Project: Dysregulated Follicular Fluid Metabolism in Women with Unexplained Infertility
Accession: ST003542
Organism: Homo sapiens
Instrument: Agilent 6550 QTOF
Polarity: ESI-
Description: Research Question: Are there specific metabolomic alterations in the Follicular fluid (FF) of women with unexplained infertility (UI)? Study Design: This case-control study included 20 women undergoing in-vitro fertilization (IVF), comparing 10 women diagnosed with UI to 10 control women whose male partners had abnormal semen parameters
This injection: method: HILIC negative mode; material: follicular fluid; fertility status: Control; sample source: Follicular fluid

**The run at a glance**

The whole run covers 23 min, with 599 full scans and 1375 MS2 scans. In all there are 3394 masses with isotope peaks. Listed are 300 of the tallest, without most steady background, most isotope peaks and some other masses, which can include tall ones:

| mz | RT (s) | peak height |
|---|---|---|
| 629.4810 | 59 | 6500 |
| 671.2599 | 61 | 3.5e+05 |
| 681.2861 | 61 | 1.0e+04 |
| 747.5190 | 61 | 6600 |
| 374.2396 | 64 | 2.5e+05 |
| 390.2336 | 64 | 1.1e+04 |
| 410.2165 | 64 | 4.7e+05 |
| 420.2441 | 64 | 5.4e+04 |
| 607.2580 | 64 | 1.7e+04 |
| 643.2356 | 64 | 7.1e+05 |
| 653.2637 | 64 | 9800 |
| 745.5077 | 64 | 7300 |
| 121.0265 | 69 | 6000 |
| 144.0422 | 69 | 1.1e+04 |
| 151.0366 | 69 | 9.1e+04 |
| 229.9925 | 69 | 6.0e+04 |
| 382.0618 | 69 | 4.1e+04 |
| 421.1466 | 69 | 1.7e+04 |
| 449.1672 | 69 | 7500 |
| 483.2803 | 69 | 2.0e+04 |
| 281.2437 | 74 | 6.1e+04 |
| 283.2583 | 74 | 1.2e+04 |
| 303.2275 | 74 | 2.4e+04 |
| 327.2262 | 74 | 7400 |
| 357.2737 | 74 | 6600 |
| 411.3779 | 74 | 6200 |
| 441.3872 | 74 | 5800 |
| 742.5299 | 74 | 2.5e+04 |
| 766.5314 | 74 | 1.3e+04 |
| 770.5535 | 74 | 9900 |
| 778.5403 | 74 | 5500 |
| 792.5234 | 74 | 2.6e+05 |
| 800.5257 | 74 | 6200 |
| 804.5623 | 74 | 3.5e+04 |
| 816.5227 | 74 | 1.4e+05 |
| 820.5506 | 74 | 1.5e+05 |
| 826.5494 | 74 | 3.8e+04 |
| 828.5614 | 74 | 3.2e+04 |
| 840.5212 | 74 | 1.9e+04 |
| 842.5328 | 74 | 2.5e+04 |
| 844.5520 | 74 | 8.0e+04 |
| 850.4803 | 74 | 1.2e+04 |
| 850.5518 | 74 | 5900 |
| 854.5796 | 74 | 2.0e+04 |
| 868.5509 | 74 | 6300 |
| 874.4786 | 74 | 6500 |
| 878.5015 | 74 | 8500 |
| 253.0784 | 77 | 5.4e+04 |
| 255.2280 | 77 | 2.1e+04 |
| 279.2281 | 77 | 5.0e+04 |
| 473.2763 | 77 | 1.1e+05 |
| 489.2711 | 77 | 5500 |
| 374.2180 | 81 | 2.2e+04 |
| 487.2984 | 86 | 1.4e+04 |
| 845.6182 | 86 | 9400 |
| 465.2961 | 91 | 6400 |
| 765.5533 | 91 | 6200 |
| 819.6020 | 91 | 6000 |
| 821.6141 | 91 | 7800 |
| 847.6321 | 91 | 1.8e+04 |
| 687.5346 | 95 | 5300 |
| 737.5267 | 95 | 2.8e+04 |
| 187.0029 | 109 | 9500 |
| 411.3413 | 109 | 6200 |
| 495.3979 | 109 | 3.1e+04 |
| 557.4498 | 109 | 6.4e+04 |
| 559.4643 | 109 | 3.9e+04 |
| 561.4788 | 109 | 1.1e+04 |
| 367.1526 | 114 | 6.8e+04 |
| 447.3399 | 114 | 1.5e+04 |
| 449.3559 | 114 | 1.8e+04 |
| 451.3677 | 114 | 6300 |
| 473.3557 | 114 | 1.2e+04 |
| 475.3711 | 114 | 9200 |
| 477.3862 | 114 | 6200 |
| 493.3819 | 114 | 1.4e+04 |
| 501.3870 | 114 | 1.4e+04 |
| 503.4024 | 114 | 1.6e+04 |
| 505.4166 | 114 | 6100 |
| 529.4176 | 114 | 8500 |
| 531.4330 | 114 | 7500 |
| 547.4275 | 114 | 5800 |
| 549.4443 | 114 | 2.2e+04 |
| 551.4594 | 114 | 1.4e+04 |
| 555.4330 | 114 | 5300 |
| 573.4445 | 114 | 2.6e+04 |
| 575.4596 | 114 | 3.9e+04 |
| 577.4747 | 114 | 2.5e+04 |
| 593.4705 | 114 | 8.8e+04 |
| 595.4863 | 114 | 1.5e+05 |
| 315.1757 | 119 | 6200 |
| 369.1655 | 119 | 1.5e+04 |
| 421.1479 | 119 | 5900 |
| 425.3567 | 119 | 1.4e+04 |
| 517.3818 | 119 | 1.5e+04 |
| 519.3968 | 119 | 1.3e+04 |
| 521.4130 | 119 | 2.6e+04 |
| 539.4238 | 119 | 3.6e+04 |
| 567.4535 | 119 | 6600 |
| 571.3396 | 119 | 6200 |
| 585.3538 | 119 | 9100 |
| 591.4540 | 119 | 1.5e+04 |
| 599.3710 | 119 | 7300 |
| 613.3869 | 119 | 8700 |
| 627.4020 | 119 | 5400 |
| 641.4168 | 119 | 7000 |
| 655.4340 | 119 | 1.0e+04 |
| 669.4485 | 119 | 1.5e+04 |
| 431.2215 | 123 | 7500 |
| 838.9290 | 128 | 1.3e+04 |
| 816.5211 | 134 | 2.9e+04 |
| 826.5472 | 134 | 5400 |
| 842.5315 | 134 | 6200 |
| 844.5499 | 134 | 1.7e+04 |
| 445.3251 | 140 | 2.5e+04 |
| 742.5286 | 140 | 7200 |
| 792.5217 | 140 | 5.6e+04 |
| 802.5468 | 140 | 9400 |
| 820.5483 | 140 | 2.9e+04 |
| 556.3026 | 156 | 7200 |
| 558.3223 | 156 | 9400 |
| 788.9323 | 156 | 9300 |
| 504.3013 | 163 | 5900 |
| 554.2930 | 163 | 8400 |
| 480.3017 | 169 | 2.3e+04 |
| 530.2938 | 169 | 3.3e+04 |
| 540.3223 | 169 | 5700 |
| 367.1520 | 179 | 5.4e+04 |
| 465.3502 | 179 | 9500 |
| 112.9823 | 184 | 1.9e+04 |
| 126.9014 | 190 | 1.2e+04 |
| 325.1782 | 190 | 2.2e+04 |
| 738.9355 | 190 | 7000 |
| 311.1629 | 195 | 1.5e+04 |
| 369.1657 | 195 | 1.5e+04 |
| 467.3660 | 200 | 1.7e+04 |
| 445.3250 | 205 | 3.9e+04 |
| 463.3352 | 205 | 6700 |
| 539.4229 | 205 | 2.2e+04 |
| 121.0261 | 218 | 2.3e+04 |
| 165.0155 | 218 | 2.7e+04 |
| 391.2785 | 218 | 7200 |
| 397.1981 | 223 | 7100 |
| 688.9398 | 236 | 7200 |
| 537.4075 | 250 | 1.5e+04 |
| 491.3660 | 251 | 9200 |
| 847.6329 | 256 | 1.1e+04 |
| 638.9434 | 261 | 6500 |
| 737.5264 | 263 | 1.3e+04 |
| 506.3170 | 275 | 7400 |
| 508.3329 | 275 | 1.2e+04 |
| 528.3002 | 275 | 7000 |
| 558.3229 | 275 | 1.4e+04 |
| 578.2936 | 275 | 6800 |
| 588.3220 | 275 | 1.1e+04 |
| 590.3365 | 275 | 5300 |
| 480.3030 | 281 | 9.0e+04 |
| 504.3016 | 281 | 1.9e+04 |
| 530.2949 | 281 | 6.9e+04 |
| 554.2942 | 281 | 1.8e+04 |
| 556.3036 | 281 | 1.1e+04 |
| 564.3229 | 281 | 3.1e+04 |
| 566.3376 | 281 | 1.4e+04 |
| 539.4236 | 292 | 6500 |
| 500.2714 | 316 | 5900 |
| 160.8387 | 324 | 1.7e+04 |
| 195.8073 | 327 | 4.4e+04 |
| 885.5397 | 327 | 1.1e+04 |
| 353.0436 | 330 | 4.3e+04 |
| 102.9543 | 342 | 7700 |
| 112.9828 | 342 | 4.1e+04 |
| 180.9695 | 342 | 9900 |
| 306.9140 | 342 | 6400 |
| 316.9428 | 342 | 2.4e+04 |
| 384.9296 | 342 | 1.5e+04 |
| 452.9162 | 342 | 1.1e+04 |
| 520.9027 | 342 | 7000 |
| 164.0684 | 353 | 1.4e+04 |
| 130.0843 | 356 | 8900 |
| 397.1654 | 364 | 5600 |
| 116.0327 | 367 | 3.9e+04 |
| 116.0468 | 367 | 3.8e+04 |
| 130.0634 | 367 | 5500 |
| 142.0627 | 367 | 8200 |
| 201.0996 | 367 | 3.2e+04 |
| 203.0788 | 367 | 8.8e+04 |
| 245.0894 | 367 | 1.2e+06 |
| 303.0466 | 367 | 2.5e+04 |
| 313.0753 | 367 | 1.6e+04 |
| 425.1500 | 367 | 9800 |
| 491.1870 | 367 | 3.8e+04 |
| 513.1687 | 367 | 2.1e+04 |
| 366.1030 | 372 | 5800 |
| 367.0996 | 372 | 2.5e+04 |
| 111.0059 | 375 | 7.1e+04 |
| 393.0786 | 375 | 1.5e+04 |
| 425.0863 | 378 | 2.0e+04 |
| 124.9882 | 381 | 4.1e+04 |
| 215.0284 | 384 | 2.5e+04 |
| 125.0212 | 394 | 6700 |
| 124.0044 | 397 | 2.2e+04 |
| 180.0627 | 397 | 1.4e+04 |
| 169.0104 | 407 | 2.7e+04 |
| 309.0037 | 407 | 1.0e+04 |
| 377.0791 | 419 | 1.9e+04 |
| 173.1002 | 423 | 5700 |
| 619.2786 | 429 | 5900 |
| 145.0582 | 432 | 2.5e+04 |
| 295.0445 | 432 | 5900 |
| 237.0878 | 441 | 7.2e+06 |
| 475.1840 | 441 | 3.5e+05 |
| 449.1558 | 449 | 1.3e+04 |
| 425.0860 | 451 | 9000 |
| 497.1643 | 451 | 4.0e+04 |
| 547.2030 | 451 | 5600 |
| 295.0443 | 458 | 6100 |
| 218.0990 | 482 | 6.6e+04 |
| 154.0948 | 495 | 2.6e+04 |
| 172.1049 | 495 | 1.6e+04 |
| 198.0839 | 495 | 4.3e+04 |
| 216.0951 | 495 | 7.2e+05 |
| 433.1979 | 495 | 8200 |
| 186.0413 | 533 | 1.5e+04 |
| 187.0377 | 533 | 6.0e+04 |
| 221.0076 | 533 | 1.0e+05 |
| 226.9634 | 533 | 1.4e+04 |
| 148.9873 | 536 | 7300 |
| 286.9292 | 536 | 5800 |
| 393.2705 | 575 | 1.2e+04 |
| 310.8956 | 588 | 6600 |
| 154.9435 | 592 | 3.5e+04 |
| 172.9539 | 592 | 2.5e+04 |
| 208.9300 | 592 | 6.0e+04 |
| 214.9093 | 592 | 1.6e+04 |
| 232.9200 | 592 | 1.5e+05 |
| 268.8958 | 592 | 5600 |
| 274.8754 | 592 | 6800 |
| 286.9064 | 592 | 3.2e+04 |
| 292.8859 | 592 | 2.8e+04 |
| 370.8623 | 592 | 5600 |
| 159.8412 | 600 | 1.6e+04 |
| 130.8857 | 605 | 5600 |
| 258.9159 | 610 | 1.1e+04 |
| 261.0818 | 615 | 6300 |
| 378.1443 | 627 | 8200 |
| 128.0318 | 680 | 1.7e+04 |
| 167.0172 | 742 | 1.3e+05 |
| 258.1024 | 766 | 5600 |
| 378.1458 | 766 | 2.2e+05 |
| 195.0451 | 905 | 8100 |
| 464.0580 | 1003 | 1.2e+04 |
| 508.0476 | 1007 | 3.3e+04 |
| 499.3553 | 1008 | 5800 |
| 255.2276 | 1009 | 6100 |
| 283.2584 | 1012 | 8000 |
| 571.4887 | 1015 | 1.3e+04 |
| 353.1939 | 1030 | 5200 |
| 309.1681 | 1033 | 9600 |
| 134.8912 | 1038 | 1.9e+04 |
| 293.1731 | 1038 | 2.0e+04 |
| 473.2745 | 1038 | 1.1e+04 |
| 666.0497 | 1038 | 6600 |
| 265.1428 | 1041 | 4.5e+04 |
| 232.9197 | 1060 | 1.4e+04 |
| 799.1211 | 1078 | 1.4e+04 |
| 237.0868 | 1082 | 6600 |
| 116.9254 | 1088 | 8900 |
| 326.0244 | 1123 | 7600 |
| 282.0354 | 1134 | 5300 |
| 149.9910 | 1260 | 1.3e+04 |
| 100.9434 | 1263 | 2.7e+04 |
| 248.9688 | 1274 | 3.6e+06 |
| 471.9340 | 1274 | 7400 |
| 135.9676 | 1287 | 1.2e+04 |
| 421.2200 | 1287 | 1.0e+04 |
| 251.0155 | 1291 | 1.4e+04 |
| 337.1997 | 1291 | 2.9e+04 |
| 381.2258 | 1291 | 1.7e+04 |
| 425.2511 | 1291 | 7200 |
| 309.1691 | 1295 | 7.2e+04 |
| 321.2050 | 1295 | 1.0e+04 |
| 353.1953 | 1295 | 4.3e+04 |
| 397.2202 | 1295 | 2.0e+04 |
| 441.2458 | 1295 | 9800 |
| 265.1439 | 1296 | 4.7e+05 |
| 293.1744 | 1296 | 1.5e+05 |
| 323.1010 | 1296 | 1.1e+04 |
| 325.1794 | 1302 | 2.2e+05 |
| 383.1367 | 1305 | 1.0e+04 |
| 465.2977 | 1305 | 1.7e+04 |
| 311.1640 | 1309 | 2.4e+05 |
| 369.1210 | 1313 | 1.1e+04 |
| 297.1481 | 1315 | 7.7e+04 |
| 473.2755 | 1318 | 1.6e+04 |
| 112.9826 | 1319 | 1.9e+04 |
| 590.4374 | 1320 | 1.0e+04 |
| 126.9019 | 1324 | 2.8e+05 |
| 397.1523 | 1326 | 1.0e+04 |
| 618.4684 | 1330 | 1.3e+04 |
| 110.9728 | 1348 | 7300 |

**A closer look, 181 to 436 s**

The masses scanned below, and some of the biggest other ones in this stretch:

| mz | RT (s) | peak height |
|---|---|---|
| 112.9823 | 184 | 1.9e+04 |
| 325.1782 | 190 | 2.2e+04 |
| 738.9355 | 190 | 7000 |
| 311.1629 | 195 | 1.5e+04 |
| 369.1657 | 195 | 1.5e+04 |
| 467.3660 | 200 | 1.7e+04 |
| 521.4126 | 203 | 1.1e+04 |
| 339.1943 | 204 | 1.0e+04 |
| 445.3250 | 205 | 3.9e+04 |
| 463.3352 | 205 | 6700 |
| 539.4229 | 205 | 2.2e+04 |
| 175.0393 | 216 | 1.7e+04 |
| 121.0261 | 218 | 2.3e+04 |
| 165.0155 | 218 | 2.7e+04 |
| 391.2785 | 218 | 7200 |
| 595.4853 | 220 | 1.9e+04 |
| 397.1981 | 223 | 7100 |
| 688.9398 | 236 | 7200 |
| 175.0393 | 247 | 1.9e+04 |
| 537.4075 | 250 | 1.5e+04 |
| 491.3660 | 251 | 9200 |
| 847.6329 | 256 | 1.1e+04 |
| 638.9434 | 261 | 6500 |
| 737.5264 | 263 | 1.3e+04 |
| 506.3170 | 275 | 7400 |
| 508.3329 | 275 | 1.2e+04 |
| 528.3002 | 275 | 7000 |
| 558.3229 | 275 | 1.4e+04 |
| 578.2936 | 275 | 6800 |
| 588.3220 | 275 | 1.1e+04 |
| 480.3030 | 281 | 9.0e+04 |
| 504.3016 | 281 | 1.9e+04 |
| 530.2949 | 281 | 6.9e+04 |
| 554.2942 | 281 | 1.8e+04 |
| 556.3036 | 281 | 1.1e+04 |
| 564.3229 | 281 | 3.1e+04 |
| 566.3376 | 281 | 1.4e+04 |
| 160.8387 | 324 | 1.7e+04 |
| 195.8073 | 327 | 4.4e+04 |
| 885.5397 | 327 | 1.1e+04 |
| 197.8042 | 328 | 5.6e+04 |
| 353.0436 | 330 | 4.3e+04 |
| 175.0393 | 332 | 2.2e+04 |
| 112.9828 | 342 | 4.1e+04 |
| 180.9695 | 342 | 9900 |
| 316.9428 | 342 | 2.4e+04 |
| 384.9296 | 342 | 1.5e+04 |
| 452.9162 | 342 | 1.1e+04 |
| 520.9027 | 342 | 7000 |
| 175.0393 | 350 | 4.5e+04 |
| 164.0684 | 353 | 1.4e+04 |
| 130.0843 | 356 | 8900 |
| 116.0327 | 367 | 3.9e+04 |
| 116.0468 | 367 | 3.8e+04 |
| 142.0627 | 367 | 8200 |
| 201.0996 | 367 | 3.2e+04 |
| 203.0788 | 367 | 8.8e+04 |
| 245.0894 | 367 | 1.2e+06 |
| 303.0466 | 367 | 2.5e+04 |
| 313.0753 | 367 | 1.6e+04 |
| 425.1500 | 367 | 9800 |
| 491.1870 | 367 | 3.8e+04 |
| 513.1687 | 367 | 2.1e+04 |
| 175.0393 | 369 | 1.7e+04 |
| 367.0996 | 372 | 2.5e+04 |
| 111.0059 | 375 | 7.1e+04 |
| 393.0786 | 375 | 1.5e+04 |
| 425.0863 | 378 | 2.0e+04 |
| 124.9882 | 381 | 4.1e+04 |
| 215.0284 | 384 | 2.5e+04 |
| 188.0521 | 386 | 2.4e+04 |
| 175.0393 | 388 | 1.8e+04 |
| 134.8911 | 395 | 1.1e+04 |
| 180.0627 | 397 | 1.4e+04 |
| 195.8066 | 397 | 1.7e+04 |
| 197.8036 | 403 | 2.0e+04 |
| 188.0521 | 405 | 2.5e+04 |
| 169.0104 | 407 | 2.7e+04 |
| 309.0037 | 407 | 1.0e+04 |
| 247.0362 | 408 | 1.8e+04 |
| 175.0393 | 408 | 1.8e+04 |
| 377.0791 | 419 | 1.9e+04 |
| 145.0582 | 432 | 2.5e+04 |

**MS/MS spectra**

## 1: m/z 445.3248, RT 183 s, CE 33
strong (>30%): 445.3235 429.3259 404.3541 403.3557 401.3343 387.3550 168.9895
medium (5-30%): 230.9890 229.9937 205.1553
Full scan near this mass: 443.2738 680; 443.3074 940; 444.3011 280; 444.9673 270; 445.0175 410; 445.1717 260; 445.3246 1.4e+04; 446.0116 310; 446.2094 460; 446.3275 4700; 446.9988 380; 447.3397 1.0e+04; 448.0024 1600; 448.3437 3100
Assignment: Neutral losses: CO2 to 401.3343.

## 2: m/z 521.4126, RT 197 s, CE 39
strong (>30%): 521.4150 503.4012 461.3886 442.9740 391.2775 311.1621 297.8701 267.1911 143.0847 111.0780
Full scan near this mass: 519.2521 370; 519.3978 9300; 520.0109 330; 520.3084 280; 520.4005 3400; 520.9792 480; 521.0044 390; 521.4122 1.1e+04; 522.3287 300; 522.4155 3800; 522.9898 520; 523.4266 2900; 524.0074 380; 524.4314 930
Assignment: Neutral losses: H2O to 503.4012. Small ions: 143.0847 C11H11-.

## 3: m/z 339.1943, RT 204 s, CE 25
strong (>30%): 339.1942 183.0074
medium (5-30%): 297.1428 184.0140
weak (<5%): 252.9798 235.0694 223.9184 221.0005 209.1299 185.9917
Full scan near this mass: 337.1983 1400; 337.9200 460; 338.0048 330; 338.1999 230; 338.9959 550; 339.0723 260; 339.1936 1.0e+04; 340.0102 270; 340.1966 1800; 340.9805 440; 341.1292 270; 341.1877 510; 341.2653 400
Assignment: Best ion formula, uncertain: C22H27O3-. Estimated probability 0.57.

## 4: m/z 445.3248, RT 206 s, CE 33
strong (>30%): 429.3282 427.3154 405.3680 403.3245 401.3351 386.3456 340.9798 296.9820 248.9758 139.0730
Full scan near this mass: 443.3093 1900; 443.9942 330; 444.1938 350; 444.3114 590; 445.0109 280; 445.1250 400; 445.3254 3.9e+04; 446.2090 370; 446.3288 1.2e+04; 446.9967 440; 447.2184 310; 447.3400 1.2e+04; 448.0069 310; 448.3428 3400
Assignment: Neutral losses: H2O to 427.3154, CO2 to 401.3351. Ranked ion formulas (unconfirmed): C23H45N2O6-, score 0.78. Top candidate: [M-H]- of C23H46N2O6. If C23H45N2O6-: fragment formulas: 427.3154 C23H43N2O5-, 401.3351 C22H45N2O4-.

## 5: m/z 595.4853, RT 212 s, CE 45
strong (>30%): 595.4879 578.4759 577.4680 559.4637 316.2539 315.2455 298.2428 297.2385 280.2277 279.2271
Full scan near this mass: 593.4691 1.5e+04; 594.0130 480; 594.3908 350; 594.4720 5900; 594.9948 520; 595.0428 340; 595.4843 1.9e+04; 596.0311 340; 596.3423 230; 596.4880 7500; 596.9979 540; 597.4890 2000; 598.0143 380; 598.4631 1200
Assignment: The ion at 297.2385 would be the monomer if this is a proton-bound dimer. Neutral losses: 2 H2O to 559.4637.

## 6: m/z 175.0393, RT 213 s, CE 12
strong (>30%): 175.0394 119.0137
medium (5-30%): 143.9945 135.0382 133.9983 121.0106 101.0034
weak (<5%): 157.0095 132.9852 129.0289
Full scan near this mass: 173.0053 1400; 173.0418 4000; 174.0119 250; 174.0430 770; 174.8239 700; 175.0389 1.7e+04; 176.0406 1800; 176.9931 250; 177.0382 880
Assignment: Best ion formula, uncertain: C10H7O3-.

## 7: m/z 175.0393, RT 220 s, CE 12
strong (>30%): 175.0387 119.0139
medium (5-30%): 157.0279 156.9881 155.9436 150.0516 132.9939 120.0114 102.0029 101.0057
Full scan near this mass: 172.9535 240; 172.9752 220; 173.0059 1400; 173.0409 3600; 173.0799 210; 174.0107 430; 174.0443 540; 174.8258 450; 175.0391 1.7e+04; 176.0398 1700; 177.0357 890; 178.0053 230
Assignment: Best ion formula, uncertain: C10H7O3-. This scan alone may not settle the call.

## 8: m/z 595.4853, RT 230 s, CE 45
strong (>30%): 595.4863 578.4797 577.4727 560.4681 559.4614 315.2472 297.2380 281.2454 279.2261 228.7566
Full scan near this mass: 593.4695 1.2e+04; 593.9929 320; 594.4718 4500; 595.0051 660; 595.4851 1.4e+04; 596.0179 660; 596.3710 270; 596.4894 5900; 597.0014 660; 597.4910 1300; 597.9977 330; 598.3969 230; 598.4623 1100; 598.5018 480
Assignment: The ion at 297.2380 would be the monomer if this is a proton-bound dimer. Neutral losses: H2O to 577.4727, 2 H2O to 559.4614.

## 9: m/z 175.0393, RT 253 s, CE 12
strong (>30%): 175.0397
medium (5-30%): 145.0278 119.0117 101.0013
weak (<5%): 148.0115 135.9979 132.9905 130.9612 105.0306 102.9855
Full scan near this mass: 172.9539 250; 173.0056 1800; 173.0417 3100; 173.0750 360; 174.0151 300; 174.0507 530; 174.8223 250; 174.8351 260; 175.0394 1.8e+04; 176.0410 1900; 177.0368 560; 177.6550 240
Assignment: Best ion formula, uncertain: C10H7O3-.

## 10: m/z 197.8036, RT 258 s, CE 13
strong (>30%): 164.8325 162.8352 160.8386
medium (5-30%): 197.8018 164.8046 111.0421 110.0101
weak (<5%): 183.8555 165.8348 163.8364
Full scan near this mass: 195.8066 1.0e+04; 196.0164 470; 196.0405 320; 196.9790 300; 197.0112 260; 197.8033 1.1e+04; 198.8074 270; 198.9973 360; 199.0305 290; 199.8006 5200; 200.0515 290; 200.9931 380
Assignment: Likely inorganic or metal-containing ion. Estimated probability 0.80.

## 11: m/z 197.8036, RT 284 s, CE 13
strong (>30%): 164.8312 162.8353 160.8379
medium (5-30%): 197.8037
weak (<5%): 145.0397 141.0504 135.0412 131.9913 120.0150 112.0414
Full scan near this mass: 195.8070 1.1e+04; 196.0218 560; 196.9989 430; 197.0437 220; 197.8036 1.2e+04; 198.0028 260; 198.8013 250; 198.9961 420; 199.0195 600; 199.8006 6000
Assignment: Likely inorganic or metal-containing ion. Estimated probability 0.80.

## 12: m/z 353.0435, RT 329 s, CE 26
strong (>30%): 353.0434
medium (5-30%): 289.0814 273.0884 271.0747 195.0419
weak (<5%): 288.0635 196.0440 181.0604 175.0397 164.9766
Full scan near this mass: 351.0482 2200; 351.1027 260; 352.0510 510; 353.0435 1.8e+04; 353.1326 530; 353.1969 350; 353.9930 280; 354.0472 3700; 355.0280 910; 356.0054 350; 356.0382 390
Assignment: Neutral losses: SO3 to 273.0884.

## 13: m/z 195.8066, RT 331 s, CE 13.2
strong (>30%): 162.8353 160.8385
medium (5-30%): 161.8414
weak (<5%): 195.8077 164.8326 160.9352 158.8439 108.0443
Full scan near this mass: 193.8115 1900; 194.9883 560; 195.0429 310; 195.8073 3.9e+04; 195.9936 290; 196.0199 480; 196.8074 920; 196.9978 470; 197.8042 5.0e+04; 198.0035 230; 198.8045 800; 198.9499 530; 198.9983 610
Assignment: Likely inorganic or metal-containing ion. Estimated probability 0.80.

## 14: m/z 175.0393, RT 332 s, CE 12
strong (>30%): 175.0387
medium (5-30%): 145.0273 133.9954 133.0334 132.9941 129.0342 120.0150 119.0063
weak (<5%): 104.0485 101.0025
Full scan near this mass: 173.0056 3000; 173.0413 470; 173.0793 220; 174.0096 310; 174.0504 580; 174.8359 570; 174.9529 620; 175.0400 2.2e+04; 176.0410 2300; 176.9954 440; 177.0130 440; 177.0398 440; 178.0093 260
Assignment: Best ion formula, uncertain: C10H7O3-. This scan alone may not settle the call.

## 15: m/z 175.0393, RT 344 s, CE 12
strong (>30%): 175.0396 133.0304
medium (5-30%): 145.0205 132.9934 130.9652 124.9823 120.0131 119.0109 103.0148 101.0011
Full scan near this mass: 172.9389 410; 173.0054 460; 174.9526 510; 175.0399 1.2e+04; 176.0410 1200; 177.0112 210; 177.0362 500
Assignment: Best ion formula, uncertain: C10H7O3-. This scan alone may not settle the call.

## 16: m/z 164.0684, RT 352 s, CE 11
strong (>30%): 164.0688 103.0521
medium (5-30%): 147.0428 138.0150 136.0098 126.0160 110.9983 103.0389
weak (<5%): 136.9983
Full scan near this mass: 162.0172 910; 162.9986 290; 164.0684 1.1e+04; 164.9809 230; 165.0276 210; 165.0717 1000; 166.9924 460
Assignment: Neutral losses: NH3 to 147.0428. Small ions: 103.0389 C4H7O3-.

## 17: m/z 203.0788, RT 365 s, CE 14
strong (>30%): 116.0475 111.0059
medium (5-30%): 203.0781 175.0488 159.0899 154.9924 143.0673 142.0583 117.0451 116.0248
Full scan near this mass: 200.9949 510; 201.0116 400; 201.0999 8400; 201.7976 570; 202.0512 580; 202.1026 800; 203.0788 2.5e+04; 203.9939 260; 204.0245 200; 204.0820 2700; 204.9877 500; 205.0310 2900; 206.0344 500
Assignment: Neutral losses: CO2 to 159.0899.

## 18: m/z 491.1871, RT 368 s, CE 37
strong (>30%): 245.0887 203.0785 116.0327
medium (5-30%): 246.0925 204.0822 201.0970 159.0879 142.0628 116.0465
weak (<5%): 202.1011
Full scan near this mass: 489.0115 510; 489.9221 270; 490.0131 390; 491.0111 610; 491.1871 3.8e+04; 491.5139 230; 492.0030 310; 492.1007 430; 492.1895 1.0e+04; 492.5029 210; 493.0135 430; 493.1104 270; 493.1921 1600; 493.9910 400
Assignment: Best ion formula, uncertain: C26H27N4O6-. This ion alone may not settle the call. Estimated probability 0.59.
Annotated peaks:
159.0879 = C5H11N4O2-
201.0970 = C7H13N4O3-
245.0887 = C10H15NO6-•

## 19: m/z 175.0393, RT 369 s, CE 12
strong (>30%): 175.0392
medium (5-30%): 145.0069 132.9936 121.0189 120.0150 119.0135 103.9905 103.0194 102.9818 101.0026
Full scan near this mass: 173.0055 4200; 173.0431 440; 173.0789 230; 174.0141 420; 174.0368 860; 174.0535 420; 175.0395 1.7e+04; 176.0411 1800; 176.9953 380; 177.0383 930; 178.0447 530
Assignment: Best ion formula, uncertain: C10H7O3-. This scan alone may not settle the call.

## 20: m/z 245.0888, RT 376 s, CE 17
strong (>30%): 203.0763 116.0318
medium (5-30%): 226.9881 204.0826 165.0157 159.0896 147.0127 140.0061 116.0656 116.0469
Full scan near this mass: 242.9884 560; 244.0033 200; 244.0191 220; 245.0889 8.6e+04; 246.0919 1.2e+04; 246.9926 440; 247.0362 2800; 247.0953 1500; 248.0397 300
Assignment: Neutral losses: C3H2O3 to 159.0896, C5H7NO3 to 116.0469.

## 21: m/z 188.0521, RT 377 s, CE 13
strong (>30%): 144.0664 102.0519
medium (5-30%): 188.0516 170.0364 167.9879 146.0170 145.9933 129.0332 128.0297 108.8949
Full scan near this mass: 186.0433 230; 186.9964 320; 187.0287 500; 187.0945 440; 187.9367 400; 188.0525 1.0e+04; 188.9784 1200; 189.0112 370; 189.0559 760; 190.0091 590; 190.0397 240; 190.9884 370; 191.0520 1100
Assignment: Neutral losses: C3H2O3 to 102.0519.

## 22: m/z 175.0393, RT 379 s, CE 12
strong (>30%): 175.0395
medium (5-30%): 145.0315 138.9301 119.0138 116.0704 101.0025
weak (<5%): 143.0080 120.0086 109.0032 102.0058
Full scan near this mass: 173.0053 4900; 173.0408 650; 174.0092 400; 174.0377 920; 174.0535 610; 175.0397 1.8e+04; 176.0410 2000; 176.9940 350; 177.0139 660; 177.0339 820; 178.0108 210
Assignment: Best ion formula, uncertain: C10H7O3-.

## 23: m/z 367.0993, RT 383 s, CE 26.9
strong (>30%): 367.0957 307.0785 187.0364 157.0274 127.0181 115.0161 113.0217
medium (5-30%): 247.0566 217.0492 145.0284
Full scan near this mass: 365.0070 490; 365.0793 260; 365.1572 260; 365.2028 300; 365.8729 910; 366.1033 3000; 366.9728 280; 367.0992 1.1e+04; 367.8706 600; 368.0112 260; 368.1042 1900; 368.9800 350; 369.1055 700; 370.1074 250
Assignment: Best ion formula, uncertain: C17H19O9-. This scan alone may not settle the call. Much of the strong signal is not assigned to this ion.

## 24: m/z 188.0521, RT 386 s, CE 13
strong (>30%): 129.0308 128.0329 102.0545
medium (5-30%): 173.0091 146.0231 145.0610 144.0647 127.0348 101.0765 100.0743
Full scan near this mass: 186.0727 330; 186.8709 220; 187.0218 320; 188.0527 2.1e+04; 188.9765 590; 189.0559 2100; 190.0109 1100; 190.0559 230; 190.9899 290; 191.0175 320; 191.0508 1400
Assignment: Small ions: 102.0545 C4H8NO2-.

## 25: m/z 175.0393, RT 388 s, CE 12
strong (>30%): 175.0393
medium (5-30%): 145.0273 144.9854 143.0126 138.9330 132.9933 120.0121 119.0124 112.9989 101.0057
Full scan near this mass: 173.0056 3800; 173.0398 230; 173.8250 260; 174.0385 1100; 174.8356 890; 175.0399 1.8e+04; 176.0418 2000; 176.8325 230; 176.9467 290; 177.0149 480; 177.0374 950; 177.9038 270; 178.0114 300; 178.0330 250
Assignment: Best ion formula, uncertain: C10H7O3-. This scan alone may not settle the call.

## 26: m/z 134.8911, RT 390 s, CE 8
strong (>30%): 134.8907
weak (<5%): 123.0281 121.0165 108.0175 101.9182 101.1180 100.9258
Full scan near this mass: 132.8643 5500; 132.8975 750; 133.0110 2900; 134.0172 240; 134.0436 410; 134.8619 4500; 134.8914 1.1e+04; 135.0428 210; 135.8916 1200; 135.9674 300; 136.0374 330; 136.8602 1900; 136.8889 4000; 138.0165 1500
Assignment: Likely inorganic or metal-containing ion. This scan alone may not settle the call. Estimated probability 0.78.

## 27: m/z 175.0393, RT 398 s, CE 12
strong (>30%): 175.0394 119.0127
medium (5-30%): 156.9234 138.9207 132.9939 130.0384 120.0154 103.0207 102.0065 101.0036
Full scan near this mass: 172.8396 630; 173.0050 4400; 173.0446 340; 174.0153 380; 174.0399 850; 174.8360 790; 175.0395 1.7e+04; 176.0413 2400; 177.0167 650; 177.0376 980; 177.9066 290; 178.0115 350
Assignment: Best ion formula, uncertain: C10H7O3-. This scan alone may not settle the call.

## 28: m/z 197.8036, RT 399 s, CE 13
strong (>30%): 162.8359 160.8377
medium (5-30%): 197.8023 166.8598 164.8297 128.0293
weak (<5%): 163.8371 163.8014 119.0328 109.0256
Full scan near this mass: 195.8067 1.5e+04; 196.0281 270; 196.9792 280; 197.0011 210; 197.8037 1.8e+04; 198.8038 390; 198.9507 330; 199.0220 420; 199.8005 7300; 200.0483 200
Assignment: Likely inorganic or metal-containing ion. Estimated probability 0.80.

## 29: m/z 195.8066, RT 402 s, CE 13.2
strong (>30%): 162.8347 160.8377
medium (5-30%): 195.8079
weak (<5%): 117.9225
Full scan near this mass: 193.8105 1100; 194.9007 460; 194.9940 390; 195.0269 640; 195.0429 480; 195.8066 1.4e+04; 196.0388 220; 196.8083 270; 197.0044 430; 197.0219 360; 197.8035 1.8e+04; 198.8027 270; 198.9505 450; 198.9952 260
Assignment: Likely inorganic or metal-containing ion. Estimated probability 0.80.

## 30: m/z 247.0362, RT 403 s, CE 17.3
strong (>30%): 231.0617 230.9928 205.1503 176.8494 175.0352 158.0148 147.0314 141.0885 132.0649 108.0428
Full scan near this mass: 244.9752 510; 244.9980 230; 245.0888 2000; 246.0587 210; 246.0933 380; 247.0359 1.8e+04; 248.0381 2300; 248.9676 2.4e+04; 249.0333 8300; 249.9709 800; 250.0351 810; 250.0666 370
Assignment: Small ions: 132.0649 C5H10NO3-.

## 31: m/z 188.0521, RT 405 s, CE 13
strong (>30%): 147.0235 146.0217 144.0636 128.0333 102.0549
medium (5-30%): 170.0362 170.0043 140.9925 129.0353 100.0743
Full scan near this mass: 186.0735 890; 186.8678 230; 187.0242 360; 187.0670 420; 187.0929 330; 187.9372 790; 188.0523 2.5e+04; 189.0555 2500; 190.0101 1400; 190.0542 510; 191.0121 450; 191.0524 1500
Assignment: Neutral losses: CO2 to 144.0636. Small ions: 102.0549 C4H8NO2-.

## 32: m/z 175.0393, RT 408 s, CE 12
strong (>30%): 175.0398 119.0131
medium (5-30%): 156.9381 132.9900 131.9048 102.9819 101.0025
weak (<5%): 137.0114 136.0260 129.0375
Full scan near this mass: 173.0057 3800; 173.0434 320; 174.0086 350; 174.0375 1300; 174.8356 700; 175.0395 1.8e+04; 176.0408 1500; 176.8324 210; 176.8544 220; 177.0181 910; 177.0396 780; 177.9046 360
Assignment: Likely calcium adduct ion: CaC4H11N2O3-. Estimated probability 0.82.

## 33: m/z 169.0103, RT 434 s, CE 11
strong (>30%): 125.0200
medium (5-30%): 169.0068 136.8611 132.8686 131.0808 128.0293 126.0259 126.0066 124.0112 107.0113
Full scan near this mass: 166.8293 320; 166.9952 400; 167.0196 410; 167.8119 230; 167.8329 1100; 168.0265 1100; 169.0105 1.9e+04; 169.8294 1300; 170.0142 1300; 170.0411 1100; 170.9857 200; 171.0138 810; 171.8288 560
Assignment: Neutral losses: CO2 to 125.0200.

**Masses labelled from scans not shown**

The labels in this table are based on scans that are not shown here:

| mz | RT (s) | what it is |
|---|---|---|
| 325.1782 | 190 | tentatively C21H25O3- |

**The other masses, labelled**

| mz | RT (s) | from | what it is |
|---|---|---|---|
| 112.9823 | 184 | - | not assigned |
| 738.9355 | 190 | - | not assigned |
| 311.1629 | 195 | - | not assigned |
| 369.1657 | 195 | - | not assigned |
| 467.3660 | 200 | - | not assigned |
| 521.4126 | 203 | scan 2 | not assigned |
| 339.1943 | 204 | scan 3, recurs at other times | tentatively C22H27O3- (perhaps background, or a peak's tail) |
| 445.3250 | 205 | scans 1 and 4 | not assigned |
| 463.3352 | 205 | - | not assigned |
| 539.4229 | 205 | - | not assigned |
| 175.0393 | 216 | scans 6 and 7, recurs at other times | tentatively C10H7O3- (perhaps background, or a peak's tail) |
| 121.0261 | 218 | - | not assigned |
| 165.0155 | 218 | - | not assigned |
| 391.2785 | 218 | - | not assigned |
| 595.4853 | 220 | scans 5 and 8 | not assigned |
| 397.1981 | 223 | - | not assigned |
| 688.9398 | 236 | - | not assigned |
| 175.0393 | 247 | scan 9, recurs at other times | tentatively C10H7O3- (perhaps background, or a peak's tail) |
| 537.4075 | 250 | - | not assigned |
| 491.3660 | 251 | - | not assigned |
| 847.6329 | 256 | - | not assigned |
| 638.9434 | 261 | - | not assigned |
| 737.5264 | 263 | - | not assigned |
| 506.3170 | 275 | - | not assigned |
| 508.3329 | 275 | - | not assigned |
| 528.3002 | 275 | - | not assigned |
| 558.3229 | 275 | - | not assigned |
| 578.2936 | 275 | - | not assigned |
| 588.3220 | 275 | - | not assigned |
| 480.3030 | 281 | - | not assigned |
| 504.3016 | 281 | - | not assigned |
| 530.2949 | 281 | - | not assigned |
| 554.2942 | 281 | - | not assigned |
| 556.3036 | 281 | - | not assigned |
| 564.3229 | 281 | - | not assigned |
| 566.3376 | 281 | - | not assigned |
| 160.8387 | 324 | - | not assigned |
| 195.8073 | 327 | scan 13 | probably an inorganic or metal-containing ion |
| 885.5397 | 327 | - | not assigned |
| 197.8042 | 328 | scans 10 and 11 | probably an inorganic or metal-containing ion |
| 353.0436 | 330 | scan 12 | not assigned |
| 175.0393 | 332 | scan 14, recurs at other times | tentatively C10H7O3- (perhaps background, or a peak's tail) |
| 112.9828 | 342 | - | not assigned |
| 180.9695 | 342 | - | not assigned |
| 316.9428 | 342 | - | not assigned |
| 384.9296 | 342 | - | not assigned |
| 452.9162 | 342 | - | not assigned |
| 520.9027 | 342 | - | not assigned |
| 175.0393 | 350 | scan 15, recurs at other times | tentatively C10H7O3- (perhaps background, or a peak's tail) |
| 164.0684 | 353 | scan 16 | not assigned |
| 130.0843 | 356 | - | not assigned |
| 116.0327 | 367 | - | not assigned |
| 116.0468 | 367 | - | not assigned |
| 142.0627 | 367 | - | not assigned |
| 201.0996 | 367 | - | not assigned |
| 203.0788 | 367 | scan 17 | not assigned |
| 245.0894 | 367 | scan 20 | not assigned |
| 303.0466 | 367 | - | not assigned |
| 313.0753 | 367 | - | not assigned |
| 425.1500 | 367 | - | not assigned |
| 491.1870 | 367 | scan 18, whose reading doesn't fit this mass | not assigned |
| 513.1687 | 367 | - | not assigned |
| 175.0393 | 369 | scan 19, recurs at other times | tentatively C10H7O3- (perhaps background, or a peak's tail) |
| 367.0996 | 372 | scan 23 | tentatively C17H19O9- (the spectrum may be mixed) |
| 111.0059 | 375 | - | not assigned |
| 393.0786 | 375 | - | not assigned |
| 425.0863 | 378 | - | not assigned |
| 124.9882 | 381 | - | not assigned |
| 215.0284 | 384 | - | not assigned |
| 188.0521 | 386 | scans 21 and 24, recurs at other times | not assigned (perhaps background, or a peak's tail) |
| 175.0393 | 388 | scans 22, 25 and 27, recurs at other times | tentatively C10H7O3- (perhaps background, or a peak's tail) |
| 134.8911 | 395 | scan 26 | probably an inorganic or metal-containing ion |
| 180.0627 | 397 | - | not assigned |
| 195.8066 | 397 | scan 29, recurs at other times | probably an inorganic or metal-containing ion (perhaps background, or a peak's tail) |
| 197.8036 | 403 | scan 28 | probably an inorganic or metal-containing ion |
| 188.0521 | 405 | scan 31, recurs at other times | not assigned (perhaps background, or a peak's tail) |
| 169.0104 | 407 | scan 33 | not assigned |
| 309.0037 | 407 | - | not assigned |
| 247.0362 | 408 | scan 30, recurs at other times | not assigned (perhaps background, or a peak's tail) |
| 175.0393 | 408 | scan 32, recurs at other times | probably a calcium adduct ion (perhaps background, or a peak's tail) |
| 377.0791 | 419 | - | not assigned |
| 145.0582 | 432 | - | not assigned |